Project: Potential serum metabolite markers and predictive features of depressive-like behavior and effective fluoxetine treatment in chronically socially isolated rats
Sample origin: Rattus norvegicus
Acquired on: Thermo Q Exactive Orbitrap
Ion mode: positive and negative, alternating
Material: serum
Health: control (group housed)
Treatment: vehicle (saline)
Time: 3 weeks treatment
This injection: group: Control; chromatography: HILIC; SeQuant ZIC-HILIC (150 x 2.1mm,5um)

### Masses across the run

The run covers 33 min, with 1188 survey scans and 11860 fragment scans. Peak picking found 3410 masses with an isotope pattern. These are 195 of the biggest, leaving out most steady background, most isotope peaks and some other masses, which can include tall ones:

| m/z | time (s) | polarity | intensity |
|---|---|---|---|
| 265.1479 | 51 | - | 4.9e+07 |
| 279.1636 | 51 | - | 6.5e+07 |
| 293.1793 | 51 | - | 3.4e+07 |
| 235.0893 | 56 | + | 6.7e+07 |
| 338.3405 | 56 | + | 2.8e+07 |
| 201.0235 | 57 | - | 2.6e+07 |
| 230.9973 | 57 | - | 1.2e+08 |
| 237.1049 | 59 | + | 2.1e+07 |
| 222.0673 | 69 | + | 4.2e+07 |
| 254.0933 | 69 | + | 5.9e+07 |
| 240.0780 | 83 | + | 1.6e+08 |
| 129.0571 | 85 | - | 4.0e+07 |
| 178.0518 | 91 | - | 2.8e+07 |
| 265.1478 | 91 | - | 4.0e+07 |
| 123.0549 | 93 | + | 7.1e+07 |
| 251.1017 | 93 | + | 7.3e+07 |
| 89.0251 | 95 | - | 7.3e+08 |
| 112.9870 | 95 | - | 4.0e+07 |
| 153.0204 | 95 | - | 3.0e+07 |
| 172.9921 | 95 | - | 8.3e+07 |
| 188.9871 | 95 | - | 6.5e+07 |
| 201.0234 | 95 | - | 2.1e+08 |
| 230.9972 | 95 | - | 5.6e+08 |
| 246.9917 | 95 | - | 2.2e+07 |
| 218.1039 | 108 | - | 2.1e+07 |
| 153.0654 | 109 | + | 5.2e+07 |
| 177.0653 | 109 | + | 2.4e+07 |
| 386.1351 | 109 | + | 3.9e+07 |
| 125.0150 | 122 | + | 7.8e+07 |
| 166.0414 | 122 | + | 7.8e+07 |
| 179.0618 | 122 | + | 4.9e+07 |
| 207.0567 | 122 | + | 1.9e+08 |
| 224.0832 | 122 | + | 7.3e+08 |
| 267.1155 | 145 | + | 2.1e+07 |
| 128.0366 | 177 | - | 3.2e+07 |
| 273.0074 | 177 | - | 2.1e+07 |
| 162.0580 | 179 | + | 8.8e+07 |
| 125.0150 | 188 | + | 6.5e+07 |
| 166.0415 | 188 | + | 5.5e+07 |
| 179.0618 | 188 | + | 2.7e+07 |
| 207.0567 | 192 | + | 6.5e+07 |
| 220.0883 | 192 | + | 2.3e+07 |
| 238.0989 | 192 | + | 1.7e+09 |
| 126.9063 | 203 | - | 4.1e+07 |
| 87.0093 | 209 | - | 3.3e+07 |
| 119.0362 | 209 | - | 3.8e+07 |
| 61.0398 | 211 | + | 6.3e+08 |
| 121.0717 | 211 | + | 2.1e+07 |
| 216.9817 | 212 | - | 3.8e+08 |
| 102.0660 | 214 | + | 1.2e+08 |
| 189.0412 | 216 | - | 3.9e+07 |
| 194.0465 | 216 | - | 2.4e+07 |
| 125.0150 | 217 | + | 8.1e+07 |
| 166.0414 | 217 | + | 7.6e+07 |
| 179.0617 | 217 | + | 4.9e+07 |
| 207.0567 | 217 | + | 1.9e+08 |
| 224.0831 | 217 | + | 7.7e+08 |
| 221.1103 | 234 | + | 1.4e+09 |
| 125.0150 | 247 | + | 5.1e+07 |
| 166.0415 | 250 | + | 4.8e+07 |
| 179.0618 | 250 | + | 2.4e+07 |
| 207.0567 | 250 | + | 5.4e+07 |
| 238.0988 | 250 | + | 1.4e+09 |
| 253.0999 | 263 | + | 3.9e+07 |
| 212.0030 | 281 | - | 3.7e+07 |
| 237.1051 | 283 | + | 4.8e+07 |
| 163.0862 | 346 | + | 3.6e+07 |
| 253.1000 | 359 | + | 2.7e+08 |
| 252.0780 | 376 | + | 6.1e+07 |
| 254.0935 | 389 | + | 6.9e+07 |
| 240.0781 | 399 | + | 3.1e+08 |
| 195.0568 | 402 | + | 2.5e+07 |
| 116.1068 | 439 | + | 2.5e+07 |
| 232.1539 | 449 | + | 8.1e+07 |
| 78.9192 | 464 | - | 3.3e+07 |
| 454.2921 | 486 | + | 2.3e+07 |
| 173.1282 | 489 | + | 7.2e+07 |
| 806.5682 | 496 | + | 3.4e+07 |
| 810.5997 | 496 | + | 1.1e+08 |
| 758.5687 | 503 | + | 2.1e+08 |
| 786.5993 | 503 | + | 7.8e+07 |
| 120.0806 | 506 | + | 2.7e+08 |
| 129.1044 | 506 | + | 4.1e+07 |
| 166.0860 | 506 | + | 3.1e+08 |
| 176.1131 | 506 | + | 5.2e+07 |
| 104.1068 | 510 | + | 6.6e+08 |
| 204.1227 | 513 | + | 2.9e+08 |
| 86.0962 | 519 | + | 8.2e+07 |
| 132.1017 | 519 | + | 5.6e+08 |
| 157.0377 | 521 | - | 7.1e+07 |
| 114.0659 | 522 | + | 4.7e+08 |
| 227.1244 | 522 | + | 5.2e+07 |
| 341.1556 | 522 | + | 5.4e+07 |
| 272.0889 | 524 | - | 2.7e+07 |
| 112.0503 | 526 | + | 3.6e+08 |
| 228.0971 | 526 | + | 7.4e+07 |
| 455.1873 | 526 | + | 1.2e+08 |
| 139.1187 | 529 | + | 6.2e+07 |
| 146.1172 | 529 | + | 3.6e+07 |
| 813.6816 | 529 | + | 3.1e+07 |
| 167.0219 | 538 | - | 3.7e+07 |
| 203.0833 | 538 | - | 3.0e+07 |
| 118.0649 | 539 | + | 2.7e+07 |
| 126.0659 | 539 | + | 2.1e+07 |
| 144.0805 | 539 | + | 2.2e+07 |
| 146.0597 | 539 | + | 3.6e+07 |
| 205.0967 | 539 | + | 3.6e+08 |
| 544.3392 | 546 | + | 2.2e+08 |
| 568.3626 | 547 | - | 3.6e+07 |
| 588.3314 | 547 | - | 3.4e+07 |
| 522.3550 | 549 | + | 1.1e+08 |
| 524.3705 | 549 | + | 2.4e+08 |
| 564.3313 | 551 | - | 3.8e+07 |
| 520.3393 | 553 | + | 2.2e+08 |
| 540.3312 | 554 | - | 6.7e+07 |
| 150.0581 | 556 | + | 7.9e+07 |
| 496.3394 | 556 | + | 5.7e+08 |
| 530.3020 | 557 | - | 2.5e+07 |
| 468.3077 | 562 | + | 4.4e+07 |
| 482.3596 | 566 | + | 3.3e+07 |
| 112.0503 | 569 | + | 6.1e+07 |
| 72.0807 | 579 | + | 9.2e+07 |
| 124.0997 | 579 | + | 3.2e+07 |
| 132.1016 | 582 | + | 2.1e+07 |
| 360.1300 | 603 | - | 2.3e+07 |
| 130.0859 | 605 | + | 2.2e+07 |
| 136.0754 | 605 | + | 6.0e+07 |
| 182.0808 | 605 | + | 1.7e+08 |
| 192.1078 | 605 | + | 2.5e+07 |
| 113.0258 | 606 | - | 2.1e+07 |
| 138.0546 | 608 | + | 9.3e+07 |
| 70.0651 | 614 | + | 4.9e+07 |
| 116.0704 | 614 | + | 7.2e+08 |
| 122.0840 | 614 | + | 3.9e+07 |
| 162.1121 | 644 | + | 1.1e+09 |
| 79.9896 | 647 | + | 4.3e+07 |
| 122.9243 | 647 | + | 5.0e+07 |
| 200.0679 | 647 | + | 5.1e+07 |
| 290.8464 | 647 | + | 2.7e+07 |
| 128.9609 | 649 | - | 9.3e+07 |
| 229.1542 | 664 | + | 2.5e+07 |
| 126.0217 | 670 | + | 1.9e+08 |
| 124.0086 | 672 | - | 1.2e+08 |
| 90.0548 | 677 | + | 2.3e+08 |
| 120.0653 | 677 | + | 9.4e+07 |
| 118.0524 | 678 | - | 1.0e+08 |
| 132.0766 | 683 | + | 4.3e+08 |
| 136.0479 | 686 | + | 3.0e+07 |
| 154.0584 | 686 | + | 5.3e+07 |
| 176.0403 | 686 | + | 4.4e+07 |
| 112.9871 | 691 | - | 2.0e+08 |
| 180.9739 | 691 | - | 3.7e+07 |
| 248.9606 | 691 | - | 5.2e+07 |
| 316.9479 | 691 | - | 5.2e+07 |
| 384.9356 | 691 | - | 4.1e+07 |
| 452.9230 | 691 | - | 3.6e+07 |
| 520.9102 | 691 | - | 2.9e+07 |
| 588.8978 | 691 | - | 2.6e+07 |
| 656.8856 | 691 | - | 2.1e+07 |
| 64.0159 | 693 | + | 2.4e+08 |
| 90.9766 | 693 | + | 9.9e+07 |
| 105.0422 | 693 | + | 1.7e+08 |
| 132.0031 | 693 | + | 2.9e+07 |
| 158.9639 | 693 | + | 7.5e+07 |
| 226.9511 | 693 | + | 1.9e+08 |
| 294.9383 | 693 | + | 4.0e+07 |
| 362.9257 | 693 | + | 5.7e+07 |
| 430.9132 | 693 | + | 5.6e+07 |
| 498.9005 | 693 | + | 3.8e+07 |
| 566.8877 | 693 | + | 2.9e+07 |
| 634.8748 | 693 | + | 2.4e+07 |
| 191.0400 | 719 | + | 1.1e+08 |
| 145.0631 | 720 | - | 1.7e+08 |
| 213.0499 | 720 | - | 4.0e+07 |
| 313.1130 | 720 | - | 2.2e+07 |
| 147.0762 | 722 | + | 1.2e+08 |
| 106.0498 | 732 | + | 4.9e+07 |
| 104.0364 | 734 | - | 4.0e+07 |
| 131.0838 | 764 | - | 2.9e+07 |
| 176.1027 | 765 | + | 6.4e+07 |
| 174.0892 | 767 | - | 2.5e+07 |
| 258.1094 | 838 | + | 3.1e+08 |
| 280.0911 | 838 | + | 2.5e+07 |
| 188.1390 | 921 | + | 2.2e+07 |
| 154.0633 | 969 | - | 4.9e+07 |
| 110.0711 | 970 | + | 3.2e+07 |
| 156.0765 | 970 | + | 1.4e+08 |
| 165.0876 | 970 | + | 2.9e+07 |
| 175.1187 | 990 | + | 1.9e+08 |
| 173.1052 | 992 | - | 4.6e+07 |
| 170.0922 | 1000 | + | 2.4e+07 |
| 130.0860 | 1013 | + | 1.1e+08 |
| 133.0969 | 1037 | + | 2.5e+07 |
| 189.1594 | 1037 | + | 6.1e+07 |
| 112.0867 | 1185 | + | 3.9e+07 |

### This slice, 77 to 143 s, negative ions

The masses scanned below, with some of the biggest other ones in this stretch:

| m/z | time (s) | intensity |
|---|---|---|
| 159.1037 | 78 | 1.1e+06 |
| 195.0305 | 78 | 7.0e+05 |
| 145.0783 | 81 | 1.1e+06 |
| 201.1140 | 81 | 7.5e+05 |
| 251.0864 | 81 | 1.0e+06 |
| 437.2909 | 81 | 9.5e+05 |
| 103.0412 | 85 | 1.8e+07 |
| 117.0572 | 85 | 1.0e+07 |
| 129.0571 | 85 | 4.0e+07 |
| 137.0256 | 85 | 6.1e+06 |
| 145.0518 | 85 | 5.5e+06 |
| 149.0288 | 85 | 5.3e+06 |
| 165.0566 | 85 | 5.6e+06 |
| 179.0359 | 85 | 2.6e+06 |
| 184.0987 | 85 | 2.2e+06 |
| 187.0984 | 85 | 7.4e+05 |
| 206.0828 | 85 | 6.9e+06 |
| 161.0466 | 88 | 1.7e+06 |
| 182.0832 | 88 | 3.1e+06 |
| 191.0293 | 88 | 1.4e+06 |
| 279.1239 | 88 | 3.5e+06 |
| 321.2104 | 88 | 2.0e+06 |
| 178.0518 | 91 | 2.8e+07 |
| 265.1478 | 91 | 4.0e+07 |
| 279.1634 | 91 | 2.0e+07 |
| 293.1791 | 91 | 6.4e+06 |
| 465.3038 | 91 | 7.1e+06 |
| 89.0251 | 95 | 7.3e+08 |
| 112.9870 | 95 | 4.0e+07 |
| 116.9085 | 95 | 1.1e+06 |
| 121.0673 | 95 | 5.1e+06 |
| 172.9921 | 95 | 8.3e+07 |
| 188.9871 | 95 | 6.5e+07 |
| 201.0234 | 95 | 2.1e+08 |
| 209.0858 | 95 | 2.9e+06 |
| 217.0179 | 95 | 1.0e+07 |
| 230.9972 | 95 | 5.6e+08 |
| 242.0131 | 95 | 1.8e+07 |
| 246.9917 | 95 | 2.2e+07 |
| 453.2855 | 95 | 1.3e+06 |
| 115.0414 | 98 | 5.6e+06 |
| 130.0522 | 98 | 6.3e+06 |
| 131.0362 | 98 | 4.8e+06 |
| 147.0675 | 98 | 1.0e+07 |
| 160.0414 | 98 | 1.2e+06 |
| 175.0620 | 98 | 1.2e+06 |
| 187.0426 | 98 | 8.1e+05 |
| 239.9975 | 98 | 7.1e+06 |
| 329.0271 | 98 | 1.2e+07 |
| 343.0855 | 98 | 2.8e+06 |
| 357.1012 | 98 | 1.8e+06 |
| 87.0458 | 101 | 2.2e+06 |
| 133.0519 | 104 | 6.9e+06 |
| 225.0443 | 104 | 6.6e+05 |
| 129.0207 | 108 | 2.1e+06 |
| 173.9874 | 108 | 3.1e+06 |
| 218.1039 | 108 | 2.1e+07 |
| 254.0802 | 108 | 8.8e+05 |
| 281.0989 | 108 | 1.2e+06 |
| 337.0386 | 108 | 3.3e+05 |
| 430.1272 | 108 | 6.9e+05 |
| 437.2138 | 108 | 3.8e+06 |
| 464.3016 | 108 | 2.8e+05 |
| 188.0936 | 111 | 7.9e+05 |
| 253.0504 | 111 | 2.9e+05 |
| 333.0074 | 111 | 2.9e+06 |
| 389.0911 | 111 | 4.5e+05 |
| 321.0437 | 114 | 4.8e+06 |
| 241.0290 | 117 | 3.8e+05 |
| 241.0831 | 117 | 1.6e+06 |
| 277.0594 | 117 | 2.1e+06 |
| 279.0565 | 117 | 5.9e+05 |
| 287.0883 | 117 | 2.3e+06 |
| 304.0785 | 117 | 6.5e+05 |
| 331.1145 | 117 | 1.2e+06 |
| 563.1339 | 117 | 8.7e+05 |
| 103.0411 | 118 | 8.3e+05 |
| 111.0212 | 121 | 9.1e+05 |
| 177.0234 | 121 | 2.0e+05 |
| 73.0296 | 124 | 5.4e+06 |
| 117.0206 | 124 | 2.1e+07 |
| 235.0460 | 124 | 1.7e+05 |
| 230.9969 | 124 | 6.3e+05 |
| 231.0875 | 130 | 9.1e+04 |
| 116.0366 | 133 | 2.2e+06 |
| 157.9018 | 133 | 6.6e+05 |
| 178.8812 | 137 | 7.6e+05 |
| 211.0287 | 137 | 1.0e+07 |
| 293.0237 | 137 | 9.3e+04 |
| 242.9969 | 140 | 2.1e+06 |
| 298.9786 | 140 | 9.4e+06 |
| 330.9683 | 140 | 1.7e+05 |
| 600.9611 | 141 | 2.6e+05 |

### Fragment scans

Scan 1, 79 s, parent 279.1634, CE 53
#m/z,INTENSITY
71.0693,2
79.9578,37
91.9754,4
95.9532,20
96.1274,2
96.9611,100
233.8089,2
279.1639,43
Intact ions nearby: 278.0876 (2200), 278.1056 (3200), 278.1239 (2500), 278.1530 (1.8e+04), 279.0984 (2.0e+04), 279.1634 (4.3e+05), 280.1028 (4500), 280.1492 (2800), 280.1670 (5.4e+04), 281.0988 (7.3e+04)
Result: Probably not a sample metabolite as such: calcium adduct ion, CaC15H27O2-. Estimated probability 0.83.

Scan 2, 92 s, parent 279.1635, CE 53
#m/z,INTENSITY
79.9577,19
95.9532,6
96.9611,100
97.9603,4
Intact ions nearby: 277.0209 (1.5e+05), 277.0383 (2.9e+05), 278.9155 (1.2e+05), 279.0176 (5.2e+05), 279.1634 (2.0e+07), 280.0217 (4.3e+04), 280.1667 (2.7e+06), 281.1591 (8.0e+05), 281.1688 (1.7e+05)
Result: Probably not a sample metabolite as such: calcium adduct ion, CaC15H27O2-. Estimated probability 0.83.

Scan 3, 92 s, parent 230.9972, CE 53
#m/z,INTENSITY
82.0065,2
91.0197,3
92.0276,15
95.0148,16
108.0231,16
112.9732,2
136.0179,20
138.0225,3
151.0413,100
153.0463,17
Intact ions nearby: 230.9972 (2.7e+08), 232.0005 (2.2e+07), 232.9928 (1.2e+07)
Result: Tentative composition C8H7O6S-. Estimated probability 0.89.
Candidates for C8H8O6S [M-H]-, with the chance of each: methyl-4-hydroxybenzoate O-sulfate, COC(=O)c1ccc(OS(=O)(=O)O)cc1 (22%) | Vanillin-4-sulfate, COc1cc(C=O)ccc1OS(=O)(=O)O (4%) | none of these (74%)
Peaks: 92.0276 C6H4O-• | 95.0148 C5H3O2- | 136.0179 C7H4O3-• | 151.0413 C8H7O3- (loss of SO3)

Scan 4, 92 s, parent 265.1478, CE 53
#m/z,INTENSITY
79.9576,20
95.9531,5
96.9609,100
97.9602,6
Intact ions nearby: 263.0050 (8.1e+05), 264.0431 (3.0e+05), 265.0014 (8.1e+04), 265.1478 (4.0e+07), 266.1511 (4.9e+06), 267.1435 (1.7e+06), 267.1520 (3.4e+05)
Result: [M-H]- of C12H26O4S; probably Dodecyl sulfate, CCCCCCCCCCCCOS(=O)(=O)O or a near isomer. Estimated probability 0.82.
Candidates for C12H26O4S [M-H]-, with the chance of each: Dodecyl sulfate, CCCCCCCCCCCCOS(=O)(=O)O (46%) | none of these (54%)
Peaks: 96.9609 HO4S-

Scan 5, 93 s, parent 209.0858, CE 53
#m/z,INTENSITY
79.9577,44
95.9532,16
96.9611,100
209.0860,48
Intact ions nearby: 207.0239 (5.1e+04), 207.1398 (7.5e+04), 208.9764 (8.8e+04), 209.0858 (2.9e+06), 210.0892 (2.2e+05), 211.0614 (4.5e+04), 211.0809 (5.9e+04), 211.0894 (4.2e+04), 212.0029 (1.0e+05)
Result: Reads as inorganic or metal-containing ion. Estimated probability 0.80.

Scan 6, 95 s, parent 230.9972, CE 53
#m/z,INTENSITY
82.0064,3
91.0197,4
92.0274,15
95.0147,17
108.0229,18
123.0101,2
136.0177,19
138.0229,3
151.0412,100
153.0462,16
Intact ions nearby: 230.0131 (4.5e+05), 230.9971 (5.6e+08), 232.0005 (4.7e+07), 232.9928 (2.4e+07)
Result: [M-H]- of C8H8O6S; a weak lead is methyl-4-hydroxybenzoate O-sulfate, COC(=O)c1ccc(OS(=O)(=O)O)cc1 or something close to it. Estimated probability 0.50.
Candidates for C8H8O6S [M-H]-, with the chance of each: methyl-4-hydroxybenzoate O-sulfate, COC(=O)c1ccc(OS(=O)(=O)O)cc1 (42%) | Vanillin-4-sulfate, COc1cc(C=O)ccc1OS(=O)(=O)O (4%) | COC(=O)c1cccc(OS(=O)(=O)O)c1 (in silico) (3%) | none of these (51%)
Peaks: 92.0274 C6H4O-• | 95.0147 C5H3O2- | 108.0229 C6H4O2-• | 136.0177 C7H4O3-• | 151.0412 C8H7O3- (loss of SO3)

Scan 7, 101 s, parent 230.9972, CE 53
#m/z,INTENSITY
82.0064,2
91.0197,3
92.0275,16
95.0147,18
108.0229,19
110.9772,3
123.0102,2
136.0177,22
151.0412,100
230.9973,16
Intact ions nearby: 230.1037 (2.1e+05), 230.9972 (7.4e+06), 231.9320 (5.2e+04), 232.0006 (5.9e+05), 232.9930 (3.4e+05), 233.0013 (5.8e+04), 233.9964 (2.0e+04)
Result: Tentative composition C8H7O6S-. Estimated probability 0.89.
Candidates for C8H8O6S [M-H]-, with the chance of each: methyl-4-hydroxybenzoate O-sulfate, COC(=O)c1ccc(OS(=O)(=O)O)cc1 (22%) | Vanillin-4-sulfate, COc1cc(C=O)ccc1OS(=O)(=O)O (4%) | none of these (74%)
Peaks: 92.0275 C6H4O-• | 95.0147 C5H3O2- | 108.0229 C6H4O2-• | 136.0177 C7H4O3-• | 151.0412 C8H7O3- (loss of SO3) | 230.9973 C8H7O6S- (precursor)

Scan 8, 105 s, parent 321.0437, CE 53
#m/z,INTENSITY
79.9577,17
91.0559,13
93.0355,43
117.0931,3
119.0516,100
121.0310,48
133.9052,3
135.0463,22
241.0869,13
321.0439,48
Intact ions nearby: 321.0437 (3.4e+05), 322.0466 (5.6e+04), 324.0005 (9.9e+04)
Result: Ion formula C15H13O6S-; adduct and structure open.

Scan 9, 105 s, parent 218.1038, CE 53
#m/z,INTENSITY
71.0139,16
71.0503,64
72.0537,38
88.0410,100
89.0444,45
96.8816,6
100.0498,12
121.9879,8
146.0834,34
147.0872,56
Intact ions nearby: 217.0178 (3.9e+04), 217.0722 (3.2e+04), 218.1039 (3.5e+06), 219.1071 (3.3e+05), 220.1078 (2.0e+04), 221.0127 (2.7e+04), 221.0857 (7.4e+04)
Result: Likely pantothenic acid, CC(C)(CO)C(O)C(=O)NCCC(=O)O (C9H17NO5, [M-H]-). Estimated probability 0.72.
Candidates for C9H17NO5 [M-H]-, with the chance of each: pantothenic acid, CC(C)(CO)C(O)C(=O)NCCC(=O)O (72%) | CC(C)(CO)C(O)C(=O)OCCC(N)=O (6%) | 3-[(2,5-dihydroxy-4-methylpentanoyl)amino]propanoic acid, CC(CO)CC(O)C(=O)NCCC(=O)O (3%) | none of these (19%)
Peaks: 71.0139 C3H3O2- | 71.0503 C4H7O- from *C(C)(C)CO | 88.0410 C3H6NO2- | 146.0834 C6H12NO3- from *NC(=O)C(O)C(C)(C)CO

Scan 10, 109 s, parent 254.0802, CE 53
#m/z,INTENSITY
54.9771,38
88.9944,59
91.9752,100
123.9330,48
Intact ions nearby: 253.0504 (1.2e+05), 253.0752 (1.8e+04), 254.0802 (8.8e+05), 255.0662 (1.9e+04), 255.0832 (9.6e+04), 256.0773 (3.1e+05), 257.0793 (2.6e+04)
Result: Elutes with scan 9, and the two masses fit one molecule, C9H17NO5, as [M-H]- there and [M+Cl]- here. The ion is then C9H17ClNO5-.

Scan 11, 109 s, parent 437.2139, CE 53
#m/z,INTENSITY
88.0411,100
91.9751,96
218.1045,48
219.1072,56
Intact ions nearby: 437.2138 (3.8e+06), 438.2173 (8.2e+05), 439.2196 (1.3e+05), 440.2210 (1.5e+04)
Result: Comes out with scan 9, and together they fit one molecule, C9H17NO5, as [M-H]- there and [2M-H]- here. The ion is then C18H33N2O10-.
Peaks: 88.0411 C3H6NO2- | 218.1045 C9H16NO5-

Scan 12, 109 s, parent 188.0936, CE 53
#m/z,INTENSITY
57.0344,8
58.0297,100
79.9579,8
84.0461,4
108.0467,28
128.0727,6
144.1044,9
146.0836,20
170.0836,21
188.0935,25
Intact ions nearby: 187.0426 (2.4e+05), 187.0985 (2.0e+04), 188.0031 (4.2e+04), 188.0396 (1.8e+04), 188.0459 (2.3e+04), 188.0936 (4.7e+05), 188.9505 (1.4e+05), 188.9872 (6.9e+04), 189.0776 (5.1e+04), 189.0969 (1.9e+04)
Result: Likely formula C8H15NO4 ([M-H]-, ion C8H14NO4-). Estimated probability 0.90. Class: Carboxylic acids and derivatives.
Peaks: 57.0344 C3H5O- | 58.0297 C2H4NO- | 84.0461 C4H6NO- | 108.0467 C6H6NO- | 128.0727 C6H10NO2- (loss of C2H4O2) | 144.1044 C7H14NO2- (loss of CO2) | 146.0836 C6H12NO3- (loss of C2H2O) | 170.0836 C8H12NO3- (loss of H2O) | 188.0935 C8H14NO4- (precursor)

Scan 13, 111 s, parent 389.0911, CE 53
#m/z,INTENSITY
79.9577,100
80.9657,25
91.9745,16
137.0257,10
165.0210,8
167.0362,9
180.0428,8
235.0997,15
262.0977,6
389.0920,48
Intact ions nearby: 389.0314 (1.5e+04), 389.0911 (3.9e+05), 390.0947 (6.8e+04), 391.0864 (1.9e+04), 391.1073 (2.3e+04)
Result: Tentative composition C16H21O9S-. This ion alone may not settle the call. Estimated probability 0.62.
Peaks: 80.9657 HO3S- | 137.0257 C7H5O3- | 167.0362 C8H7O4- | 389.0920 C16H21O9S- (precursor)

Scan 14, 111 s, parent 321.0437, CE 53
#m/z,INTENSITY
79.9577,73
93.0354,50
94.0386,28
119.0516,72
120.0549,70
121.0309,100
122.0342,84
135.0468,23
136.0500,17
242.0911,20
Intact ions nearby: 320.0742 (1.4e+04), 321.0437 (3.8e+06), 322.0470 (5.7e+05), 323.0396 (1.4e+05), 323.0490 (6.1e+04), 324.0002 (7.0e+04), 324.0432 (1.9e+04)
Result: Likely formula C15H14O6S ([M-H]-, ion C15H13O6S-).

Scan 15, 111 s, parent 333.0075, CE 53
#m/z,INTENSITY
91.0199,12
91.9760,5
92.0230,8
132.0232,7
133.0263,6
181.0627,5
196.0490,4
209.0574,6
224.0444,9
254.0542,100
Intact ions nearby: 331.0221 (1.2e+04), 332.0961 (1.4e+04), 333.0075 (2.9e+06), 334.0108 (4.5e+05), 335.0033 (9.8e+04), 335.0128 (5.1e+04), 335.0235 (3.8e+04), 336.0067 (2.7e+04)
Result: Ion formula C15H9O7S-; adduct and structure open. This scan alone may not settle the call. Much of the strong signal is not assigned to this ion.

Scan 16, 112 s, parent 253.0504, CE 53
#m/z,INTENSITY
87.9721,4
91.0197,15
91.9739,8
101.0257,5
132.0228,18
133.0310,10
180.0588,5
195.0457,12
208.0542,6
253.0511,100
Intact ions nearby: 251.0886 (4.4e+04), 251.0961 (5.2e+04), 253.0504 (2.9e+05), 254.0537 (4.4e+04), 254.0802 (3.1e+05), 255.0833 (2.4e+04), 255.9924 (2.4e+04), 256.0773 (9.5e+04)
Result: Tentatively Daidzein, O=c1c(-c2ccc(O)cc2)coc2cc(O)ccc12 (C15H10O4, [M-H]-). Estimated probability 0.56.
Candidates for C15H10O4 [M-H]-, with the chance of each: Daidzein, O=c1c(-c2ccc(O)cc2)coc2cc(O)ccc12 (56%) | 3',4'-Dihydroxyflavone, O=c1cc(-c2ccc(O)c(O)c2)oc2ccccc12 (6%) | none of these (38%)
Peaks: 180.0588 C13H8O-• | 195.0457 C13H7O2- (loss of C2H2O2) | 208.0542 C14H8O2-• | 253.0511 C15H9O4- (precursor)

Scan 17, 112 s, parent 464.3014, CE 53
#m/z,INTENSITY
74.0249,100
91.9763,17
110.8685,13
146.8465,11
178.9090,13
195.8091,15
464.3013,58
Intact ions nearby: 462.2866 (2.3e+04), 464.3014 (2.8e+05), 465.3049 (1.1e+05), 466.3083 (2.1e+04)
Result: Likely formula C26H43NO6 ([M-H]-, ion C26H42NO6-). Estimated probability 0.71.
Candidates for C26H43NO6 [M-H]-, with the chance of each: CC(CCC(=O)NCC(=O)O)C1CCC2C3CC(O)C4CC(O)CCC4(C)C3CC(O)C12C (17%) | glycohyocholic acid, CC(CCC(=O)NCC(=O)O)C1CCC2C3C(O)C(O)C4CC(O)CCC4(C)C3CCC12C (8%) | CC(CCC(=O)NCC(=O)O)C1CCC2C3(O)CCC4CC(O)CCC4(C)C3CC(O)C12C (5%) | glycocholic acid, CC(CCC(=O)NCC(=O)O)C1CCC2C3C(O)CC4CC(O)CCC4(C)C3CC(O)C12C (4%) | none of these (66%)
Peaks: 74.0249 C2H4NO2- | 464.3013 C26H42NO6- (precursor)

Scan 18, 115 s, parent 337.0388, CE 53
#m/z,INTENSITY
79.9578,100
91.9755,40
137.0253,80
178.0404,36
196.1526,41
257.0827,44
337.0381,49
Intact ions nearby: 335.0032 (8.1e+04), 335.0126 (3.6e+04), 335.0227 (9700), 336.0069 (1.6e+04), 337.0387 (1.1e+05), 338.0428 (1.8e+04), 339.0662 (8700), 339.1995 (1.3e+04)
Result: Likely formula C15H14O7S ([M-H]-, ion C15H13O7S-). This scan alone may not settle the call. Estimated probability 0.89.
Peaks: 137.0253 C7H5O3- | 257.0827 C15H13O4- (loss of SO3) | 337.0381 C15H13O7S- (precursor)

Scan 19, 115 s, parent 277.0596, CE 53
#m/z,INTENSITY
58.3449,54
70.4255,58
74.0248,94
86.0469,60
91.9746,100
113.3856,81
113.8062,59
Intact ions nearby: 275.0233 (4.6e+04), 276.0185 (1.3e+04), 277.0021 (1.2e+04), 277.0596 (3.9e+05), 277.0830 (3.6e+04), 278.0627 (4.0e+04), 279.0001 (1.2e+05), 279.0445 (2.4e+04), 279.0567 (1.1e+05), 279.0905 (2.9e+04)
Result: Tentative composition C7H17O9S-. This scan alone may not settle the call. Much of the strong signal is not assigned to this ion.

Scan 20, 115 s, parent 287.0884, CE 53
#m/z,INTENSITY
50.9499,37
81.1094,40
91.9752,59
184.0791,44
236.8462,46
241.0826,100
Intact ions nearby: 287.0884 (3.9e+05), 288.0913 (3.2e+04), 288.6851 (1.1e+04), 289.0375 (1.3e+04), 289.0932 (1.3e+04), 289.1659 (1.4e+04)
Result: Tentative composition C11H15N2O7-. This scan alone may not settle the call. Much of the strong signal is not assigned to this ion.

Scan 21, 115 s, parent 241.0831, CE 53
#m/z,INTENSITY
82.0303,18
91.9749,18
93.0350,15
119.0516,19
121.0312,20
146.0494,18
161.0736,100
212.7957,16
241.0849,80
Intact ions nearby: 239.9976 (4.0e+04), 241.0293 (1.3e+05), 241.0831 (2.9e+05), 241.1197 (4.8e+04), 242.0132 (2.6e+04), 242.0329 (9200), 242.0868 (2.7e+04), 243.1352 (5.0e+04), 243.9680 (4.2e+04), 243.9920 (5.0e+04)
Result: Elutes with scan 20, and together they fit one molecule, C10H14N2O5, as [M+HCOO]- there and [M-H]- here. So this ion is probably C10H13N2O5-.

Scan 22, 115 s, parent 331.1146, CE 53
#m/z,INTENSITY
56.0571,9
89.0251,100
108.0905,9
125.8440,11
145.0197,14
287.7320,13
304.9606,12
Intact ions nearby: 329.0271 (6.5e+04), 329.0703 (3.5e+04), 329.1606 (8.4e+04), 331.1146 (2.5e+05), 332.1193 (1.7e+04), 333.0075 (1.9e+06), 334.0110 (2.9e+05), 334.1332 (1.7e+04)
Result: Candidate ion formulas, none certain: C11H24O9P-, score 0.14; C13H19N2O8-, score 0.13.

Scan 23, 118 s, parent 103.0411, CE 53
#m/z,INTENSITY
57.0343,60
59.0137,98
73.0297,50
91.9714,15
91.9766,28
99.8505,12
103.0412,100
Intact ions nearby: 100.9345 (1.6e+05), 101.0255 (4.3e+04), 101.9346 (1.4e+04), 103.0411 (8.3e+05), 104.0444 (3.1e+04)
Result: Not annotated.

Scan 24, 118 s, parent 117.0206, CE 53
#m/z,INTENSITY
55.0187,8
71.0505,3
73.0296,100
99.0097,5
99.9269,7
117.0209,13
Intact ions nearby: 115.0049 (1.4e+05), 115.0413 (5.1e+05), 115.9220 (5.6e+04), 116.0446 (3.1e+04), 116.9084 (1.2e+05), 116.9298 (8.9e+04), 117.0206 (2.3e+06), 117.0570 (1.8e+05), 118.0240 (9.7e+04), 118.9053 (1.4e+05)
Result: Not annotated.

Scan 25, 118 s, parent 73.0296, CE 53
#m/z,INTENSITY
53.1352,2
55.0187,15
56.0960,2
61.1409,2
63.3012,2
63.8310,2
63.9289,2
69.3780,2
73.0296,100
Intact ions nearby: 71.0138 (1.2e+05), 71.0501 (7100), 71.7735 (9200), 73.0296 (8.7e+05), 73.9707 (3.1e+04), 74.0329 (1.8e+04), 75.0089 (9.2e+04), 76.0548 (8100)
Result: Tentative composition C3H5O2-. This scan alone may not settle the call.

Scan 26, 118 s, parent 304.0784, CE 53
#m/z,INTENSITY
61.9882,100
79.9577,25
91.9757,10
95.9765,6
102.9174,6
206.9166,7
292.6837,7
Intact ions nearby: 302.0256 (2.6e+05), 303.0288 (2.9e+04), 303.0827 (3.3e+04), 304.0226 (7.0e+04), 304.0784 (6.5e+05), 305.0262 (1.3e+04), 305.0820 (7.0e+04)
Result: Appears at about the same time as scan 20, and the two masses fit one molecule, C10H14N2O5, as [M+HCOO]- there and [M+NO3]- here. From this scan alone: Candidate ion formulas, none certain: C11H18N3O3S2-, score 0.24; C10H14N3O8-, score 0.15.

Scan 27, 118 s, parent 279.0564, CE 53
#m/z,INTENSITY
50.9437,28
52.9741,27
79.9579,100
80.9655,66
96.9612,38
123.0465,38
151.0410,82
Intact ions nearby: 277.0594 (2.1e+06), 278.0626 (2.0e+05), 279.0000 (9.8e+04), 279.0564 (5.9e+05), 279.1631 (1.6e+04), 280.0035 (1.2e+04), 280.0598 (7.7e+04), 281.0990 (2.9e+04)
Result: Reads as inorganic or metal-containing ion. Estimated probability 0.80.

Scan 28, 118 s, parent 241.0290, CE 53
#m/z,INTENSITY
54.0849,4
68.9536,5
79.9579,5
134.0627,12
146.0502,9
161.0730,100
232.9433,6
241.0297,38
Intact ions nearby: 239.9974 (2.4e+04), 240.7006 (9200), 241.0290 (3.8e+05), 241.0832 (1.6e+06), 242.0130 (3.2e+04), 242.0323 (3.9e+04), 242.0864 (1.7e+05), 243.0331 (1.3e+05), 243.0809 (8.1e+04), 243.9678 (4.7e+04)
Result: Losses from the precursor: SO3 to 161.0730. Candidate ion formulas, none certain: C9H9N2O4S-, score 0.30. The spectrum may be mixed.

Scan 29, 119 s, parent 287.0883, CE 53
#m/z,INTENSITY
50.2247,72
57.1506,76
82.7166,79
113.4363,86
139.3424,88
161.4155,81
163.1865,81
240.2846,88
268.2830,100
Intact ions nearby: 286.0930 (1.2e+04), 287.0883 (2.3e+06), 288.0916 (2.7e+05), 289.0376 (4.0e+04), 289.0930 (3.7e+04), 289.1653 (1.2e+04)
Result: Tentative composition C11H15N2O7-. This scan alone may not settle the call. Much of the strong signal is not assigned to this ion.

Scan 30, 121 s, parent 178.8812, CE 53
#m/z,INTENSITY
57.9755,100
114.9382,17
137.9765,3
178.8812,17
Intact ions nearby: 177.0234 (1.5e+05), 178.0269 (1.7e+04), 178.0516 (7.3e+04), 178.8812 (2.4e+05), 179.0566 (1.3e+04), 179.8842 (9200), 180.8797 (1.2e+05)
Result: Reads as inorganic or metal-containing ion. This scan alone may not settle the call. Estimated probability 0.78.

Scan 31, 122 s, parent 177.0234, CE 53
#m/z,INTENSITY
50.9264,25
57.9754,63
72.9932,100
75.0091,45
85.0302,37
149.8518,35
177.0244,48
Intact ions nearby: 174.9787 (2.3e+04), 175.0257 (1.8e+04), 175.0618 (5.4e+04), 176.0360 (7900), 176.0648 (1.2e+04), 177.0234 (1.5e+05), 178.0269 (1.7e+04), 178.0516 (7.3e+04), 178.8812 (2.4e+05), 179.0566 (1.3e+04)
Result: Tentative composition C7H5N4S-. This scan alone may not settle the call. Much of the strong signal is not assigned to this ion.

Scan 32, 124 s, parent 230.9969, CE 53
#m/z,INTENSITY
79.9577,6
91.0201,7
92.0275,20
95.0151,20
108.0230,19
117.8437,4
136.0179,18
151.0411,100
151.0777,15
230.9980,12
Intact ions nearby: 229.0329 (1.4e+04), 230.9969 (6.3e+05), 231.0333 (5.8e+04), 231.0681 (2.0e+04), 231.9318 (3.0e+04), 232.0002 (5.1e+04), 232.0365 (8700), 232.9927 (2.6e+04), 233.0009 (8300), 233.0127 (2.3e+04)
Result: Tentative composition C8H7O6S-. Estimated probability 0.89.
Candidates for C8H8O6S [M-H]-, with the chance of each: methyl-4-hydroxybenzoate O-sulfate, COC(=O)c1ccc(OS(=O)(=O)O)cc1 (22%) | Vanillin-4-sulfate, COc1cc(C=O)ccc1OS(=O)(=O)O (4%) | none of these (74%)
Peaks: 92.0275 C6H4O-• | 95.0151 C5H3O2- | 136.0179 C7H4O3-• | 151.0411 C8H7O3- (loss of SO3) | 230.9980 C8H7O6S- (precursor)

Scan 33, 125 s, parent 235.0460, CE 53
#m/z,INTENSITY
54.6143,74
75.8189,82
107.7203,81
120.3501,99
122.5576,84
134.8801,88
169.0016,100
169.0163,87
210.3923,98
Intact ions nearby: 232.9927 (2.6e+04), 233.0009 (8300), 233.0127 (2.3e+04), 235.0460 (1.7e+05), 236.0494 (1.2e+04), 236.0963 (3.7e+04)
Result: Ion formula C8H11O8-; adduct and structure open. This scan alone may not settle the call. Much of the strong signal is not assigned to this ion.

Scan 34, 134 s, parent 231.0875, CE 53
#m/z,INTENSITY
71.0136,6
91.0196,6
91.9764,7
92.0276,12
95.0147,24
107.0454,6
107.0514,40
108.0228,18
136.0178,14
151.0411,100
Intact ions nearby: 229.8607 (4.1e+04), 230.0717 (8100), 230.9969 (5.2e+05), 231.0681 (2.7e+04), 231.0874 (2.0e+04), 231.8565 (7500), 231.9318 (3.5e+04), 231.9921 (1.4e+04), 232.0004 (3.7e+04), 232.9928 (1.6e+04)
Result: Not annotated. The spectrum may be mixed.

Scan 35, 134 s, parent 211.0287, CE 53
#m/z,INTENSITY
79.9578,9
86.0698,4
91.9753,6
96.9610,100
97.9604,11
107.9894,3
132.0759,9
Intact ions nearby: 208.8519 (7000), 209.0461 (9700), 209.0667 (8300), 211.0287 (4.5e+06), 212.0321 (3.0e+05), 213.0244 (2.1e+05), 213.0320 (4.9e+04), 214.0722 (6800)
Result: Reads as inorganic or metal-containing ion. Estimated probability 0.80.

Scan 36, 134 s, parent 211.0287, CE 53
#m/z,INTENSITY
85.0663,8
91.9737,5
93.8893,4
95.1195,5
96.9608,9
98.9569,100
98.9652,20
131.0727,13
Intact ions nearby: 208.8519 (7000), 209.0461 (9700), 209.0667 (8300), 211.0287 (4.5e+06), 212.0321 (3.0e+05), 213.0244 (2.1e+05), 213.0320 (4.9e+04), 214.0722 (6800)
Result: Reads as inorganic or metal-containing ion. Estimated probability 0.80.

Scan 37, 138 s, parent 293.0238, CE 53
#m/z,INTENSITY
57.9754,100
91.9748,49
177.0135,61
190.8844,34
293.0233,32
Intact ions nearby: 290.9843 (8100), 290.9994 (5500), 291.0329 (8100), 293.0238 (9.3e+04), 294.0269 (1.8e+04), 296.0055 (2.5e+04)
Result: Reads as inorganic or metal-containing ion. Estimated probability 0.65.

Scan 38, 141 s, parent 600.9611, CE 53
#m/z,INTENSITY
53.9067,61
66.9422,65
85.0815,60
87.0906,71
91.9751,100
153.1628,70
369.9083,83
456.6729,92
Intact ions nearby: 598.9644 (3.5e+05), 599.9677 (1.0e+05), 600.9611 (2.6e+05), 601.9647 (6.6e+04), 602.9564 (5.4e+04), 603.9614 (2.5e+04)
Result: Reads as inorganic or metal-containing ion. Estimated probability 0.65.

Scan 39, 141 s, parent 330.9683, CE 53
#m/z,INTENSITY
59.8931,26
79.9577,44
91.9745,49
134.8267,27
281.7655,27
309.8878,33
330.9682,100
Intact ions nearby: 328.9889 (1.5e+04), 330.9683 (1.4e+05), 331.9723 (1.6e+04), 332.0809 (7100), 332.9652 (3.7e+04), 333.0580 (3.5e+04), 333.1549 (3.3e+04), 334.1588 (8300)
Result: Reads as inorganic or metal-containing ion. Estimated probability 0.65.

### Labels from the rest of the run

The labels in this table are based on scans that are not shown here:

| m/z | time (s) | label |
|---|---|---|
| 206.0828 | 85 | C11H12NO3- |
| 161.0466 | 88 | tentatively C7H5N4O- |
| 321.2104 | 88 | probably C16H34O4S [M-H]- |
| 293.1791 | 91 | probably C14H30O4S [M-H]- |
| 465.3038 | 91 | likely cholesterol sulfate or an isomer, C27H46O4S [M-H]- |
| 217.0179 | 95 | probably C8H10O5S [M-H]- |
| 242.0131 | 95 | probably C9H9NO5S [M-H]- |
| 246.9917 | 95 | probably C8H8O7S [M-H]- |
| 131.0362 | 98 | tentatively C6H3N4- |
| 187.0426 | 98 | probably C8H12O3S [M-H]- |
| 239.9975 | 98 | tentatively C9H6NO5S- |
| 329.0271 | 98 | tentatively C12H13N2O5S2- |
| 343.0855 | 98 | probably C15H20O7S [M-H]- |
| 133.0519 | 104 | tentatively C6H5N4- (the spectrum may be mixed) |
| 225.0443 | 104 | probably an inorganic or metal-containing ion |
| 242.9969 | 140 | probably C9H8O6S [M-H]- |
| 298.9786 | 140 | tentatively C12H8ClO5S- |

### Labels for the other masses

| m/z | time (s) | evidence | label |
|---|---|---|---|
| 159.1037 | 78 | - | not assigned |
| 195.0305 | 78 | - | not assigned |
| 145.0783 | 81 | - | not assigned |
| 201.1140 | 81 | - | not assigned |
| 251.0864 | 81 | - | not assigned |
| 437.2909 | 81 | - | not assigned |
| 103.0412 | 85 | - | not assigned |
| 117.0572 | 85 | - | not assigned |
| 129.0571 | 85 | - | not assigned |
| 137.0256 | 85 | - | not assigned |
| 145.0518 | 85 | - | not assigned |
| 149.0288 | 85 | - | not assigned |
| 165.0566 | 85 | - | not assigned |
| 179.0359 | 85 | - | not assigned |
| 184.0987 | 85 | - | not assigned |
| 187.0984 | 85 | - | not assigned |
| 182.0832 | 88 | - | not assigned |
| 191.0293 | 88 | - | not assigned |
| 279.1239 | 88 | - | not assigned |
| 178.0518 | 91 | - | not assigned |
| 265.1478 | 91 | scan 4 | likely Dodecyl sulfate or an isomer, C12H26O4S [M-H]-, usually a lab contaminant |
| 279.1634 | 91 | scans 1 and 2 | probably a calcium adduct ion |
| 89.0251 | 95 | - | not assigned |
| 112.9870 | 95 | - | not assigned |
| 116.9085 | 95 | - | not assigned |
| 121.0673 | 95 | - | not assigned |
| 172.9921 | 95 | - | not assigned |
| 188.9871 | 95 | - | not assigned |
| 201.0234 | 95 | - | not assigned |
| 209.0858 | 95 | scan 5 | probably an inorganic or metal-containing ion |
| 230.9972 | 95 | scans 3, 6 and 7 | tentatively methyl-4-hydroxybenzoate O-sulfate or an isomer, C8H8O6S [M-H]- |
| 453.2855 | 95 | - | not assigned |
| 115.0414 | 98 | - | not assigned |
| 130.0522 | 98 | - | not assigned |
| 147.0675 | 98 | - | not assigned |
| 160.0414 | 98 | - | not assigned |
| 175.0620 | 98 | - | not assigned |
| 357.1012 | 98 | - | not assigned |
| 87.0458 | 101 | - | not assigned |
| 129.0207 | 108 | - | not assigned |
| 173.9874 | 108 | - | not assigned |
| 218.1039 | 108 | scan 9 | likely pantothenic acid, C9H17NO5 [M-H]- |
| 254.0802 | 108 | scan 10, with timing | probably [M+Cl]- of the molecule that gives 218.1039 (likely pantothenic acid) |
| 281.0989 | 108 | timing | probably [M+NO3]- of the molecule that gives 218.1039 (likely pantothenic acid) |
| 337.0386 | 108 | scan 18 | probably C15H14O7S [M-H]- |
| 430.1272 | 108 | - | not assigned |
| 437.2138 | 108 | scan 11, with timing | probably [2M-H]- of the molecule that gives 218.1039 (likely pantothenic acid) |
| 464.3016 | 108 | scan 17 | probably C26H43NO6 [M-H]- |
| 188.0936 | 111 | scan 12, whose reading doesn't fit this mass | not assigned |
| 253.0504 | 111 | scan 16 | tentatively Daidzein, C15H10O4 [M-H]- |
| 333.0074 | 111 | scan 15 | probably C15H9O7S- (the spectrum may be mixed) |
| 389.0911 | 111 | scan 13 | tentatively C16H21O9S- |
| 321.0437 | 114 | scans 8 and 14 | probably C15H14O6S [M-H]- |
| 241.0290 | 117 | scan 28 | not assigned |
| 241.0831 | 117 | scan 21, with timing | probably [M-H]- of the molecule that gives 287.0883 (tentatively C10H14N2O5) |
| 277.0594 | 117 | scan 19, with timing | tentatively C7H17O9S- (the spectrum may be mixed), though it may just be [M+Cl]- of the molecule that gives 287.0883 (tentatively C10H14N2O5) |
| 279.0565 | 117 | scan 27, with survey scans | probably an isotope peak of 277.0594 |
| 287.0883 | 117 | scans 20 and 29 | tentatively C11H15N2O7- (the spectrum may be mixed), which with 241.0831 and 304.0785 fits [M+HCOO]- of C10H14N2O5 |
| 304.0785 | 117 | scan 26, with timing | probably [M+NO3]- of the molecule that gives 287.0883 (tentatively C10H14N2O5) |
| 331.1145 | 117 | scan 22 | not assigned |
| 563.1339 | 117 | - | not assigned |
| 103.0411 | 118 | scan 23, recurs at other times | not assigned (perhaps background, or a peak's tail) |
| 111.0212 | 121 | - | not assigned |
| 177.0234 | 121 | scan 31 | tentatively C7H5N4S- (the spectrum may be mixed) |
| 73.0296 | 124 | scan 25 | tentatively C3H5O2- |
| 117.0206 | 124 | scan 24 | not assigned |
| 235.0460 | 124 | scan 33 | probably C8H11O8- (the spectrum may be mixed) |
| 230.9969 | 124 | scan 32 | tentatively C8H7O6S- |
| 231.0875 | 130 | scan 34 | not assigned |
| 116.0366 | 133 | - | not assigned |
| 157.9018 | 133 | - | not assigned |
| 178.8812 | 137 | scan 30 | probably an inorganic or metal-containing ion |
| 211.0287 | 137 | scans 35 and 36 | probably an inorganic or metal-containing ion |
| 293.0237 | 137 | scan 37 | probably an inorganic or metal-containing ion |
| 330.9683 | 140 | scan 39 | probably an inorganic or metal-containing ion |
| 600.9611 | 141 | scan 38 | probably an inorganic or metal-containing ion |

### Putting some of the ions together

- At 108 s, 4 masses probably come from one molecule, likely pantothenic acid (C9H17NO5): 218.1039 [M-H]-, 254.0802 [M+Cl]-, 281.0989 [M+NO3]- and 437.2138 [2M-H]-.
- At 117 s, 3 masses probably come from one molecule, C10H14N2O5: 287.0883 [M+HCOO]-, 241.0831 [M-H]- and 304.0785 [M+NO3]-.